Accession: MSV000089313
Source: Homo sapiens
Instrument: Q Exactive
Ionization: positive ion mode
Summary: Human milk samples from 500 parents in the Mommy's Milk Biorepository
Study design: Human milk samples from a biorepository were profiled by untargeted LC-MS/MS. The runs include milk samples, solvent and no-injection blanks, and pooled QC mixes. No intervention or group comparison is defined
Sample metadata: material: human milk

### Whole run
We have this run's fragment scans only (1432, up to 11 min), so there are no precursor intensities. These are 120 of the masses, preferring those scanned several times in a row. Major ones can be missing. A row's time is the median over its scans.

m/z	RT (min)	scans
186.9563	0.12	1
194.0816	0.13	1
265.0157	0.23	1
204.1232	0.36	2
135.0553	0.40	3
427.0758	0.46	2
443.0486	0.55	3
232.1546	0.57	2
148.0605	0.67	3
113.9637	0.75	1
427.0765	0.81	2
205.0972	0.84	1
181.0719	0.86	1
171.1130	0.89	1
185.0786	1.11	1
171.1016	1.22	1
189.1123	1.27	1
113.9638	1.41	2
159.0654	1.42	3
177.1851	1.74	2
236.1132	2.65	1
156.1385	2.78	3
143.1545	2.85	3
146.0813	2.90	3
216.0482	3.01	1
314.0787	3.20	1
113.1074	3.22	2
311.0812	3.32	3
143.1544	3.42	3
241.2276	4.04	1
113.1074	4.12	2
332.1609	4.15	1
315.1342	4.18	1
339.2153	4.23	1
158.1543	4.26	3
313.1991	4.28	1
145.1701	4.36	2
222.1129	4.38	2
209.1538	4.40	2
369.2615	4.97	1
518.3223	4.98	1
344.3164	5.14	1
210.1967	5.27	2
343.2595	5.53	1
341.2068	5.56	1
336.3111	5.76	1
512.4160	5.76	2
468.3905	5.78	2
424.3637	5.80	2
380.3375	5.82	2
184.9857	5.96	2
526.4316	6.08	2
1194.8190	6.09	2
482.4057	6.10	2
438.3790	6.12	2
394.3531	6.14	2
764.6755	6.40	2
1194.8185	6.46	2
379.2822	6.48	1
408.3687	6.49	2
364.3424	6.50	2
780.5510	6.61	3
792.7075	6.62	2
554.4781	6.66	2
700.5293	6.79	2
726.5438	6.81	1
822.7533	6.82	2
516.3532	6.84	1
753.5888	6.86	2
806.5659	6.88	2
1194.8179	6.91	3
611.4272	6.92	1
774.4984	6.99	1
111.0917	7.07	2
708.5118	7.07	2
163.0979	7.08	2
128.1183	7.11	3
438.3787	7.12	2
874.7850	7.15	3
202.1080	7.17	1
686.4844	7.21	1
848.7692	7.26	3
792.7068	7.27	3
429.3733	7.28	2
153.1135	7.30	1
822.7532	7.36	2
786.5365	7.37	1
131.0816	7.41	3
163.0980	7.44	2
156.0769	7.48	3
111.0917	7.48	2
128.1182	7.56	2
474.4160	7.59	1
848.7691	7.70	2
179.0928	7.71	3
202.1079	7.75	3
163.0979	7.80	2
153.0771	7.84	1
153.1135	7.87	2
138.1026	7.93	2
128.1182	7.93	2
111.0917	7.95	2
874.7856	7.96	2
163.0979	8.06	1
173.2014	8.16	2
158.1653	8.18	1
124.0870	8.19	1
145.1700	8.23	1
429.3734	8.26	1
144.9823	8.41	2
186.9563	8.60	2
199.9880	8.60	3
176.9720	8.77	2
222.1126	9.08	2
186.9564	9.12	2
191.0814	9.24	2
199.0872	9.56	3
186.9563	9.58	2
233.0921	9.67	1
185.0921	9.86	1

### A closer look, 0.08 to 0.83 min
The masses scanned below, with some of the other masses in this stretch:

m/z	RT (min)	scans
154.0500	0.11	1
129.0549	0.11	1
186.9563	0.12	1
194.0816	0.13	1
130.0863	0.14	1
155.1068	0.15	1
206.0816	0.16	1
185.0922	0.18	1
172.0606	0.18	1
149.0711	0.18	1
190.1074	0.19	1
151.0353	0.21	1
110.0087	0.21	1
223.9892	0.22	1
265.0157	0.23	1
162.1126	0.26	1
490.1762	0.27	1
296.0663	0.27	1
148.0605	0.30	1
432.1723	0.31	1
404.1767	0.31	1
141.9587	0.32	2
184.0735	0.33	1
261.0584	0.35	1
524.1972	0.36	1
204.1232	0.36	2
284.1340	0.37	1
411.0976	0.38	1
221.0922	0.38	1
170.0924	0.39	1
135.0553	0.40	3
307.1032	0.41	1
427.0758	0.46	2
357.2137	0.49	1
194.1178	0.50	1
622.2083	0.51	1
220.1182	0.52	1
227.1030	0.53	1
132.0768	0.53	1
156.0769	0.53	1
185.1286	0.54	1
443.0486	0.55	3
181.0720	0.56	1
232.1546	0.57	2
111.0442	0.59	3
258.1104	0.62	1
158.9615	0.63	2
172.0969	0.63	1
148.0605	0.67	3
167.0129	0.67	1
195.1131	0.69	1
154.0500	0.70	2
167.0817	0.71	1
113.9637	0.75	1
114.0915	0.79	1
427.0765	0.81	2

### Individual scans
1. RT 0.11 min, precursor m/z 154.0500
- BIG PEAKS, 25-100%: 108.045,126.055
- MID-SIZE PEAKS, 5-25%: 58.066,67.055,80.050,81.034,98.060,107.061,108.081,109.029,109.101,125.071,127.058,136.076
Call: C7H8NO3+; most likely C7H7NO3 as [M+H]+. No structure assigned. Confidence 0.81.
Annotated peaks:
m/z 67.055 C5H7+
m/z 80.050 C5H6N+
m/z 81.034 C5H5O+
m/z 98.060 C5H8NO+
m/z 108.045 C6H6NO+
m/z 109.029 C6H5O2+
m/z 126.055 C6H8NO2+

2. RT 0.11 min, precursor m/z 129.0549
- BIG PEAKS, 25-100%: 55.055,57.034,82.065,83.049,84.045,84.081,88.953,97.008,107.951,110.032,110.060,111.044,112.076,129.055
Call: Mass differences fit H2O to 111.044, CH2O2 to 83.049, C2H2O3 to 55.055. By mass alone: 111.044 C6H7O2+, 84.045 C4H6NO+, 83.049 C5H7O+, 57.034 C3H5O+.

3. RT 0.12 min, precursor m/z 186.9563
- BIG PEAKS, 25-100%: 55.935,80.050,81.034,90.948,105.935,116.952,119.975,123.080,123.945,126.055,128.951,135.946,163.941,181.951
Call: Reads as inorganic or metal-containing ion. Confidence 0.80.

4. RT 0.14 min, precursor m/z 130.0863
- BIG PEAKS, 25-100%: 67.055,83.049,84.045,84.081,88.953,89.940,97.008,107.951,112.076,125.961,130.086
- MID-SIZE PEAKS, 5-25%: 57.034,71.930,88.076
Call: C6H12NO2+; most likely C6H11NO2 as [M+H]+. No structure assigned. Confidence 0.82.
Annotated peaks:
m/z 57.034 C3H5O+
m/z 67.055 C5H7+
m/z 83.049 C5H7O+
m/z 84.045 C4H6NO+
m/z 84.081 C5H10N+
m/z 88.076 C4H10NO+
m/z 112.076 C6H10NO+
m/z 130.086 C6H12NO2+ precursor

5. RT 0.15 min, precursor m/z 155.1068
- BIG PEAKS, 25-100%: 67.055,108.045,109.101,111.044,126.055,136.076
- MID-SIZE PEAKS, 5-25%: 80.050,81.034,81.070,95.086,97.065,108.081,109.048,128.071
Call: C9H15O2+; most likely C9H14O2 as [M+H]+. No structure assigned. Much of the strong signal is not assigned to this ion.

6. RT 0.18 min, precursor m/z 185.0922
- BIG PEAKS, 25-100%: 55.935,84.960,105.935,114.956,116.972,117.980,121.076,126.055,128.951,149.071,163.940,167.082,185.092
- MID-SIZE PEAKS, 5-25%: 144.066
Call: The ion is C8H13N2O3+.

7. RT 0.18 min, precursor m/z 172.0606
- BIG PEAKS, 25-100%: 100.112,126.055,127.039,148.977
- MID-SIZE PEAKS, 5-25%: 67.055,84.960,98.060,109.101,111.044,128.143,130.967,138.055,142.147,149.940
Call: The ion is C7H10NO4+. A better scan would help confirm this. Much of the strong signal is not assigned to this ion.

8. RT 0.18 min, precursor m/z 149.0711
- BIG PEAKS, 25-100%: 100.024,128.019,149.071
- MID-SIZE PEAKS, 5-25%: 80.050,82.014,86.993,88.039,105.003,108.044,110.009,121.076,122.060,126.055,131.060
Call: The ion is C8H9N2O+. A better scan would help confirm this. Much of the strong signal is not assigned to this ion.

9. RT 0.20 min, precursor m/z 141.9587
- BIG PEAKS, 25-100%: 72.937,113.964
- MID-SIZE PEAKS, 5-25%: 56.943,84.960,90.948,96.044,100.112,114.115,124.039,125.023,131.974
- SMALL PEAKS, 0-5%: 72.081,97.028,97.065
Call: Reads as inorganic or metal-containing ion. Confidence 0.80.

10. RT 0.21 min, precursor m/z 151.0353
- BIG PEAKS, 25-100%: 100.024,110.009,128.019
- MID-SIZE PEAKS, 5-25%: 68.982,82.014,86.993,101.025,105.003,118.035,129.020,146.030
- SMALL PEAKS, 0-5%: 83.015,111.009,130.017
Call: Probably not a sample metabolite as such: magnesium adduct ion, MgC5H7N2O2+. Confidence 0.79.

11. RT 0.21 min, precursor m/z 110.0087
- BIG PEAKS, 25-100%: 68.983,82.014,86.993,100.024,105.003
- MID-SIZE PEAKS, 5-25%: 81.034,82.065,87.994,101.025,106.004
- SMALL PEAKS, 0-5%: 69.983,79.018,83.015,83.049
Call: Probably not a sample metabolite as such: magnesium adduct ion, MgC3H4NO2+. Confidence 0.96.

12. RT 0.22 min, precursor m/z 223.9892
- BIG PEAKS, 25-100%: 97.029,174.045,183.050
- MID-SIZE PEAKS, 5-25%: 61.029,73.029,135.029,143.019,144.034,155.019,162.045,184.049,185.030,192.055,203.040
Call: Reads as inorganic or metal-containing ion. A better scan would help confirm this. Confidence 0.78.

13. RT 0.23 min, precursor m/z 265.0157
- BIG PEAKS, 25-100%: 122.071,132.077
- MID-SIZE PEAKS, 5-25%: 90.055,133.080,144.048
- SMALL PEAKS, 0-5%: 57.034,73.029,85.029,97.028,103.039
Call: Candidate ion formulas, none certain: C6H10N4O4PS+ 0.22; C7H10ClN4O3S+ 0.09.

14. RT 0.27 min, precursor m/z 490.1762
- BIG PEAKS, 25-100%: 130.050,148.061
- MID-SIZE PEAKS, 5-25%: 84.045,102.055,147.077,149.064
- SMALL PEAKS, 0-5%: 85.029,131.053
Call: Probably not a sample metabolite as such: magnesium adduct ion, MgC17H30N4O11+. Confidence 0.56.

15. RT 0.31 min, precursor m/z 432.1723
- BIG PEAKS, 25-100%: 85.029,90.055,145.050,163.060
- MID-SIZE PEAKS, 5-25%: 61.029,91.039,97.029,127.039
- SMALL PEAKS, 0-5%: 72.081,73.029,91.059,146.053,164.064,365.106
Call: Ion formula probably C15H30NO13+. Confidence 0.58.
Annotated peaks:
m/z 61.029 C2H5O2+
m/z 85.029 C4H5O2+
m/z 91.039 C3H7O3+
m/z 97.029 C5H5O2+
m/z 127.039 C6H7O3+
m/z 145.050 C6H9O4+
m/z 163.060 C6H11O5+

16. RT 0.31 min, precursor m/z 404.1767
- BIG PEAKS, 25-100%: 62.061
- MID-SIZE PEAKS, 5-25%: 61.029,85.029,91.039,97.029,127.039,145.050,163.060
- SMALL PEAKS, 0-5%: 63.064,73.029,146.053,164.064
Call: Candidate ion formulas, none certain: C14H30NO12+ 0.76. If C14H30NO12+: peaks explained: 163.060 C6H11O5+, 145.050 C6H9O4+, 127.039 C6H7O3+, 97.029 C5H5O2+, 91.039 C3H7O3+, 85.029 C4H5O2+, 61.029 C2H5O2+.

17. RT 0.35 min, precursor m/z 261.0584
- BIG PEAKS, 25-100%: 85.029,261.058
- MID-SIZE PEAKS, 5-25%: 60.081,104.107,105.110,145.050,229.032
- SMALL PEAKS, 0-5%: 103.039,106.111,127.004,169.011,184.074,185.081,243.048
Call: C8H14NaO8+; most likely C8H14O8 as [M+Na]+. No structure assigned. A better scan would help confirm this. Confidence 0.92.
Annotated peaks:
m/z 85.029 C4H5O2+
m/z 103.039 C4H7O3+
m/z 145.050 C6H9O4+
m/z 169.011 C5H6NaO5+
m/z 229.032 C7H10NaO7+
m/z 243.048 C8H12NaO7+
m/z 261.058 C8H14NaO8+ precursor

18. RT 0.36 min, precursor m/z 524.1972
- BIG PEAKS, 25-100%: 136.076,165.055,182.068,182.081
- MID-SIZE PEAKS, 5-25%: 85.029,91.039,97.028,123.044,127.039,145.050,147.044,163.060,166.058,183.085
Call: By mass alone: 163.060 C6H11O5+, 145.050 C6H9O4+, 136.076 C8H10NO+, 127.039 C6H7O3+, 123.044 C7H7O2+, 97.028 C5H5O2+, 91.039 C3H7O3+, 85.029 C4H5O2+.

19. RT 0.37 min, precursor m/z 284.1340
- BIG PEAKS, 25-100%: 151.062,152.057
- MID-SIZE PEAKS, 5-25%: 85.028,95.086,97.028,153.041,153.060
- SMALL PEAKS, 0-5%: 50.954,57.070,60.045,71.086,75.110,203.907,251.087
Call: By mass alone: 151.062 C6H7N4O+.

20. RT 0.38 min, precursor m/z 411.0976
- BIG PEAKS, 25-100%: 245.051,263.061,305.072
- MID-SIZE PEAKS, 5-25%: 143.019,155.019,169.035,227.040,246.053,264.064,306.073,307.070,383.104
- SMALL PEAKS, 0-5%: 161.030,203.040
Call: Candidate ion formulas, none certain: C16H19N4O7S+ 0.50. If right, neutral C16H18N4O7S, [M+H]+. If C16H19N4O7S+: assigned ions: 307.070 C9H15N4O6S+, 169.035 C4H9O7+.

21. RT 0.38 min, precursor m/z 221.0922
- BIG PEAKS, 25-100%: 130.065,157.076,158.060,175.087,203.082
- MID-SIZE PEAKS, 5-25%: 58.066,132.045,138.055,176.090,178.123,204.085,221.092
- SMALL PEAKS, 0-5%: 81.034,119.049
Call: Tentatively Oxindolylalanine, NC(CC1C(=O)Nc2ccccc21)C(=O)O (C11H12N2O3, [M+H]+). Confidence 0.60.
Ranked candidates for C11H12N2O3 [M+H]+:
Oxindolylalanine, NC(CC1C(=O)Nc2ccccc21)C(=O)O, p=0.60
O=C(O)C1CC2c3ccccc3NOC2N1, p=0.04
2-(3-amino-2-oxo-3,4-dihydro-1H-quinolin-4-yl)acetic acid, NC1C(=O)Nc2ccccc2C1CC(=O)O, p=0.04
O=C(O)C1CC2(O)c3ccccc3NC2N1, p=0.03
not listed, p=0.29
Annotated peaks:
m/z 58.066 C3H8N+
m/z 81.034 C5H5O+
m/z 119.049 C8H7O+
m/z 130.065 C9H8N+
m/z 132.045 C8H6NO+
m/z 138.055 C7H8NO2+
m/z 157.076 C10H9N2+
m/z 158.060 C10H8NO+
m/z 175.087 C10H11N2O+
m/z 203.082 C11H11N2O2+
m/z 221.092 C11H13N2O3+ precursor

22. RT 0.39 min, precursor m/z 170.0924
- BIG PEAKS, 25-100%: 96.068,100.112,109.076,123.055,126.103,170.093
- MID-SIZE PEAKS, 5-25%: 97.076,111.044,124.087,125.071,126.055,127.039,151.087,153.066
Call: Tentatively 3-methylhistidine, Cn1cncc1CC(N)C(=O)O (C7H11N3O2, [M+H]+). Confidence 0.53.
Ranked candidates for C7H11N3O2 [M+H]+:
3-methylhistidine, Cn1cncc1CC(N)C(=O)O, p=0.53
1-Methyl-L-histidine, Cn1cnc(CC(N)C(=O)O)c1, p=0.08
not listed, p=0.39
Annotated peaks:
m/z 97.076 C5H9N2+
m/z 109.076 C6H9N2+
m/z 111.044 C6H7O2+
m/z 123.055 C6H7N2O+
m/z 124.087 C6H10N3+
m/z 125.071 C6H9N2O+
m/z 126.055 C6H8NO2+
m/z 126.103 C6H12N3+
m/z 153.066 C7H9N2O2+
m/z 170.093 C7H12N3O2+ precursor

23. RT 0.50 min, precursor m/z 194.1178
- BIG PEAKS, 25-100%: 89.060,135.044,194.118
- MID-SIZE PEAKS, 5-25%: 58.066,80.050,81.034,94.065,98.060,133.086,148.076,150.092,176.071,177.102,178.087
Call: C11H16NO2+; most likely C11H15NO2 as [M+H]+. No structure assigned. Confidence 0.82.
Ranked candidates for C11H15NO2 [M+H]+:
1,3-Benzodioxolylbutanamine, CCC(N)Cc1ccc2c(c1)OCO2, p=0.18
3,4-Methylenedioxy-N-methylamphetamine (MDMA), CNC(C)Cc1ccc2c(c1)OCO2, p=0.09
4-(1,3-benzodioxol-5-yl)butan-2-amine, CC(N)CCc1ccc2c(c1)OCO2, p=0.03
not listed, p=0.70
Annotated peaks:
m/z 58.066 C3H8N+
m/z 80.050 C5H6N+
m/z 81.034 C5H5O+
m/z 94.065 C6H8N+
m/z 98.060 C5H8NO+
m/z 135.044 C8H7O2+
m/z 148.076 C9H10NO+
m/z 150.092 C9H12NO+
m/z 178.087 C10H12NO2+
m/z 194.118 C11H16NO2+ precursor

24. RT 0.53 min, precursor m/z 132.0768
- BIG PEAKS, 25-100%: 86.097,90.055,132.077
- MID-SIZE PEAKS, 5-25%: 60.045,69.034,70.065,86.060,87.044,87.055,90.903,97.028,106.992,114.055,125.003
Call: C4H10N3O2+; most likely C4H9N3O2 as [M+H]+. No structure assigned.

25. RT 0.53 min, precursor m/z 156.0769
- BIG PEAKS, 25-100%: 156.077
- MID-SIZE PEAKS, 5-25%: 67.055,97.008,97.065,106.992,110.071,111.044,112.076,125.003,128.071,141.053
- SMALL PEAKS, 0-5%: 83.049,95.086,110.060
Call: C6H10N3O2+; most likely C6H9N3O2 as [M+H]+. No structure assigned.

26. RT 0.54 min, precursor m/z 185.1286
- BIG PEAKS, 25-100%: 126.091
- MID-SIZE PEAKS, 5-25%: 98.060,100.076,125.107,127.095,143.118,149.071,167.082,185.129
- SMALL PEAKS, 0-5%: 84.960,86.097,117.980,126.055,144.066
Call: C9H17N2O2+; most likely C9H16N2O2 as [M+H]+. No structure assigned. Confidence 0.87.
Ranked candidates for C9H16N2O2 [M+H]+:
N-[3-(2-oxopyrrolidin-1-yl)propyl]acetamide, CC(=O)NCCCN1CCCC1=O, p=0.44
not listed, p=0.56
Annotated peaks:
m/z 98.060 C5H8NO+
m/z 100.076 C5H10NO+
m/z 125.107 C7H13N2+
m/z 126.055 C6H8NO2+
m/z 126.091 C7H12NO+
m/z 143.118 C7H15N2O+
m/z 185.129 C9H17N2O2+ precursor

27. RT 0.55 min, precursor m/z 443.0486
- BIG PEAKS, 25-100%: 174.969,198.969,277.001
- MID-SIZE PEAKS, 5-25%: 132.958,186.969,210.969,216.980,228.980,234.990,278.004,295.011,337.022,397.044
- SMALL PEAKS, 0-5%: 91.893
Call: Candidate ion formulas, none certain: C12H22NaO12P2+ 0.08. Mass differences fit CH2O2 to 397.044.

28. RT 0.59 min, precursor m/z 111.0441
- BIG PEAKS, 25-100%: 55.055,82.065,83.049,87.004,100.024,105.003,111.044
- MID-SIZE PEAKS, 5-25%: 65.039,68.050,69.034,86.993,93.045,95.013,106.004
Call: C6H7O2+; most likely C6H6O2 as [M+H]+. No structure assigned.

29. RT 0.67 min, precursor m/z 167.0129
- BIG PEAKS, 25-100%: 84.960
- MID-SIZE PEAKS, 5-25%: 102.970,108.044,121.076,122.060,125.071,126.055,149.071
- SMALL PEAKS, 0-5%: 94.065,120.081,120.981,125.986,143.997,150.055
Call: Probably not a sample metabolite as such: calcium adduct ion, CaC5H7N2O2+. Confidence 0.65.

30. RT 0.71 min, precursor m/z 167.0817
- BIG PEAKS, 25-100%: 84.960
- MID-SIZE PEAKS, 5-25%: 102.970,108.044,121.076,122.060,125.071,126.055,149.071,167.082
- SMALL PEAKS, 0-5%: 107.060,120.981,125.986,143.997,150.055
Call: C8H11N2O2+; most likely C8H10N2O2 as [M+H]+. No structure assigned. Much of the strong signal is not assigned to this ion.

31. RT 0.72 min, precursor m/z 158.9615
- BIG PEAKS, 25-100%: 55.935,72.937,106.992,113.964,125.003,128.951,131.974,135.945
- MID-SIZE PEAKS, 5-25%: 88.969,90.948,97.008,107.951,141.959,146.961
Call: Reads as salt cluster ion. Confidence 0.80.

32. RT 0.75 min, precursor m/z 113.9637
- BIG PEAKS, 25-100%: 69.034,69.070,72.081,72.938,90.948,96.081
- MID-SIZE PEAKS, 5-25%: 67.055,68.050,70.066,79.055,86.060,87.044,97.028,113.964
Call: Probably not a sample metabolite as such: iron adduct ion, FeC2H4NO+. Confidence 0.97.

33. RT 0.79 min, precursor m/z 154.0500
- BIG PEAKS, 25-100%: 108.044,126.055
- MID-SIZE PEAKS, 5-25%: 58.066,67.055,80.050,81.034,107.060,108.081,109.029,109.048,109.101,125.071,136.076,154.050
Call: C7H8NO3+; most likely C7H7NO3 as [M+H]+. No structure assigned. Confidence 0.81.
Annotated peaks:
m/z 67.055 C5H7+
m/z 80.050 C5H6N+
m/z 81.034 C5H5O+
m/z 108.044 C6H6NO+
m/z 109.029 C6H5O2+
m/z 126.055 C6H8NO2+
m/z 154.050 C7H8NO3+ precursor

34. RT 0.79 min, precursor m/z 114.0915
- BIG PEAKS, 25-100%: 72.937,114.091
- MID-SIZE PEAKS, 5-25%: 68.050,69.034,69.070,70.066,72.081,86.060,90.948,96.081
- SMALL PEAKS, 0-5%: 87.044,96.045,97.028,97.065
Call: C6H12NO+; most likely C6H11NO as [M+H]+. No structure assigned. Confidence 0.80.
Ranked candidates for C6H11NO [M+H]+:
Caprolactam, OC1=NCCCCC1, p=0.13
3-iminohexan-2-one, CCCC(=N)C(C)=O, p=0.05
not listed, p=0.82
Annotated peaks:
m/z 68.050 C4H6N+
m/z 69.034 C4H5O+
m/z 69.070 C5H9+
m/z 70.066 C4H8N+
m/z 72.081 C4H10N+
m/z 86.060 C4H8NO+
m/z 96.081 C6H10N+
m/z 97.065 C6H9O+
m/z 114.091 C6H12NO+ precursor

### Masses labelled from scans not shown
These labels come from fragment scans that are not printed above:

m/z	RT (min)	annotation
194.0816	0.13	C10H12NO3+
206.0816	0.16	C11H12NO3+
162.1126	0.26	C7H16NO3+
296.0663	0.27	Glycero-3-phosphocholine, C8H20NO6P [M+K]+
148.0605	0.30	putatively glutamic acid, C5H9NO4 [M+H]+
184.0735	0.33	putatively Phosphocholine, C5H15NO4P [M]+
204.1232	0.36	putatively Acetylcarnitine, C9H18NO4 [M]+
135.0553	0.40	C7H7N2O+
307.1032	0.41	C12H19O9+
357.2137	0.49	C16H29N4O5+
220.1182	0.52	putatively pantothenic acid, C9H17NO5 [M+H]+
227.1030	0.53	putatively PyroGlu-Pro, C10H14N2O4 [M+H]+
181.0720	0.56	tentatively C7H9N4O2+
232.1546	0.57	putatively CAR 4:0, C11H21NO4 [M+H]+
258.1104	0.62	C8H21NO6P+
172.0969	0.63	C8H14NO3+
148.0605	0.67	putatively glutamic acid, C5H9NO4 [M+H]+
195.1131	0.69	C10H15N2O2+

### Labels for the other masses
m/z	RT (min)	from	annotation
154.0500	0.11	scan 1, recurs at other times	probably C7H7NO3 [M+H]+ (perhaps background, or a peak's tail)
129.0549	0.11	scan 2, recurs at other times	unlabelled (perhaps background, or a peak's tail)
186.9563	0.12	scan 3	probably an inorganic or metal-containing ion
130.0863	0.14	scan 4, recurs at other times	probably C6H11NO2 [M+H]+ (perhaps background, or a peak's tail)
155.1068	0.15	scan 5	probably C9H14O2 [M+H]+ (the spectrum may be mixed)
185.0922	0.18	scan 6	probably C8H13N2O3+
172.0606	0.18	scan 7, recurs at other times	probably C7H10NO4+ (the spectrum may be mixed) (perhaps background, or a peak's tail)
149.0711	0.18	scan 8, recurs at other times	probably C8H9N2O+ (the spectrum may be mixed) (perhaps background, or a peak's tail)
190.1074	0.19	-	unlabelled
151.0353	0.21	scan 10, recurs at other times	probably a magnesium adduct ion (perhaps background, or a peak's tail)
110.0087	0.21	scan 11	probably a magnesium adduct ion
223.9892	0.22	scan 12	probably an inorganic or metal-containing ion
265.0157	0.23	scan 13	unlabelled
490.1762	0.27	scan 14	probably a magnesium adduct ion
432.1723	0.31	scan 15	tentatively C15H30NO13+
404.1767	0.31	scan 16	unlabelled
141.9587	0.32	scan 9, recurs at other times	probably an inorganic or metal-containing ion (perhaps background, or a peak's tail)
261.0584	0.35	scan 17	probably C8H14O8 [M+Na]+
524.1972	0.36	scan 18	unlabelled
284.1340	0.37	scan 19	unlabelled
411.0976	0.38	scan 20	unlabelled
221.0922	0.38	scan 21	tentatively Oxindolylalanine, C11H12N2O3 [M+H]+
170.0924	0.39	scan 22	tentatively 3-methylhistidine, C7H11N3O2 [M+H]+
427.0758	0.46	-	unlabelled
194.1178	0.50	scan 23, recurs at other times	probably C11H15NO2 [M+H]+ (perhaps background, or a peak's tail)
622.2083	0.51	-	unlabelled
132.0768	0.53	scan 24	probably C4H9N3O2 [M+H]+
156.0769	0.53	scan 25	probably C6H9N3O2 [M+H]+
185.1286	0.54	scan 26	probably C9H16N2O2 [M+H]+
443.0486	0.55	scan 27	unlabelled
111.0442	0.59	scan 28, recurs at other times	probably C6H6O2 [M+H]+ (perhaps background, or a peak's tail)
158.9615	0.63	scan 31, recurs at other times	probably a salt cluster ion (perhaps background, or a peak's tail)
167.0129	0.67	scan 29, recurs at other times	probably a calcium adduct ion (perhaps background, or a peak's tail)
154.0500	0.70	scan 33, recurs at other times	probably C7H7NO3 [M+H]+ (perhaps background, or a peak's tail)
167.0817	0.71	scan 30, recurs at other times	probably C8H10N2O2 [M+H]+ (the spectrum may be mixed) (perhaps background, or a peak's tail)
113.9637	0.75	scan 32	probably an iron adduct ion
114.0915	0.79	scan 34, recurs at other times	probably C6H11NO [M+H]+ (perhaps background, or a peak's tail)
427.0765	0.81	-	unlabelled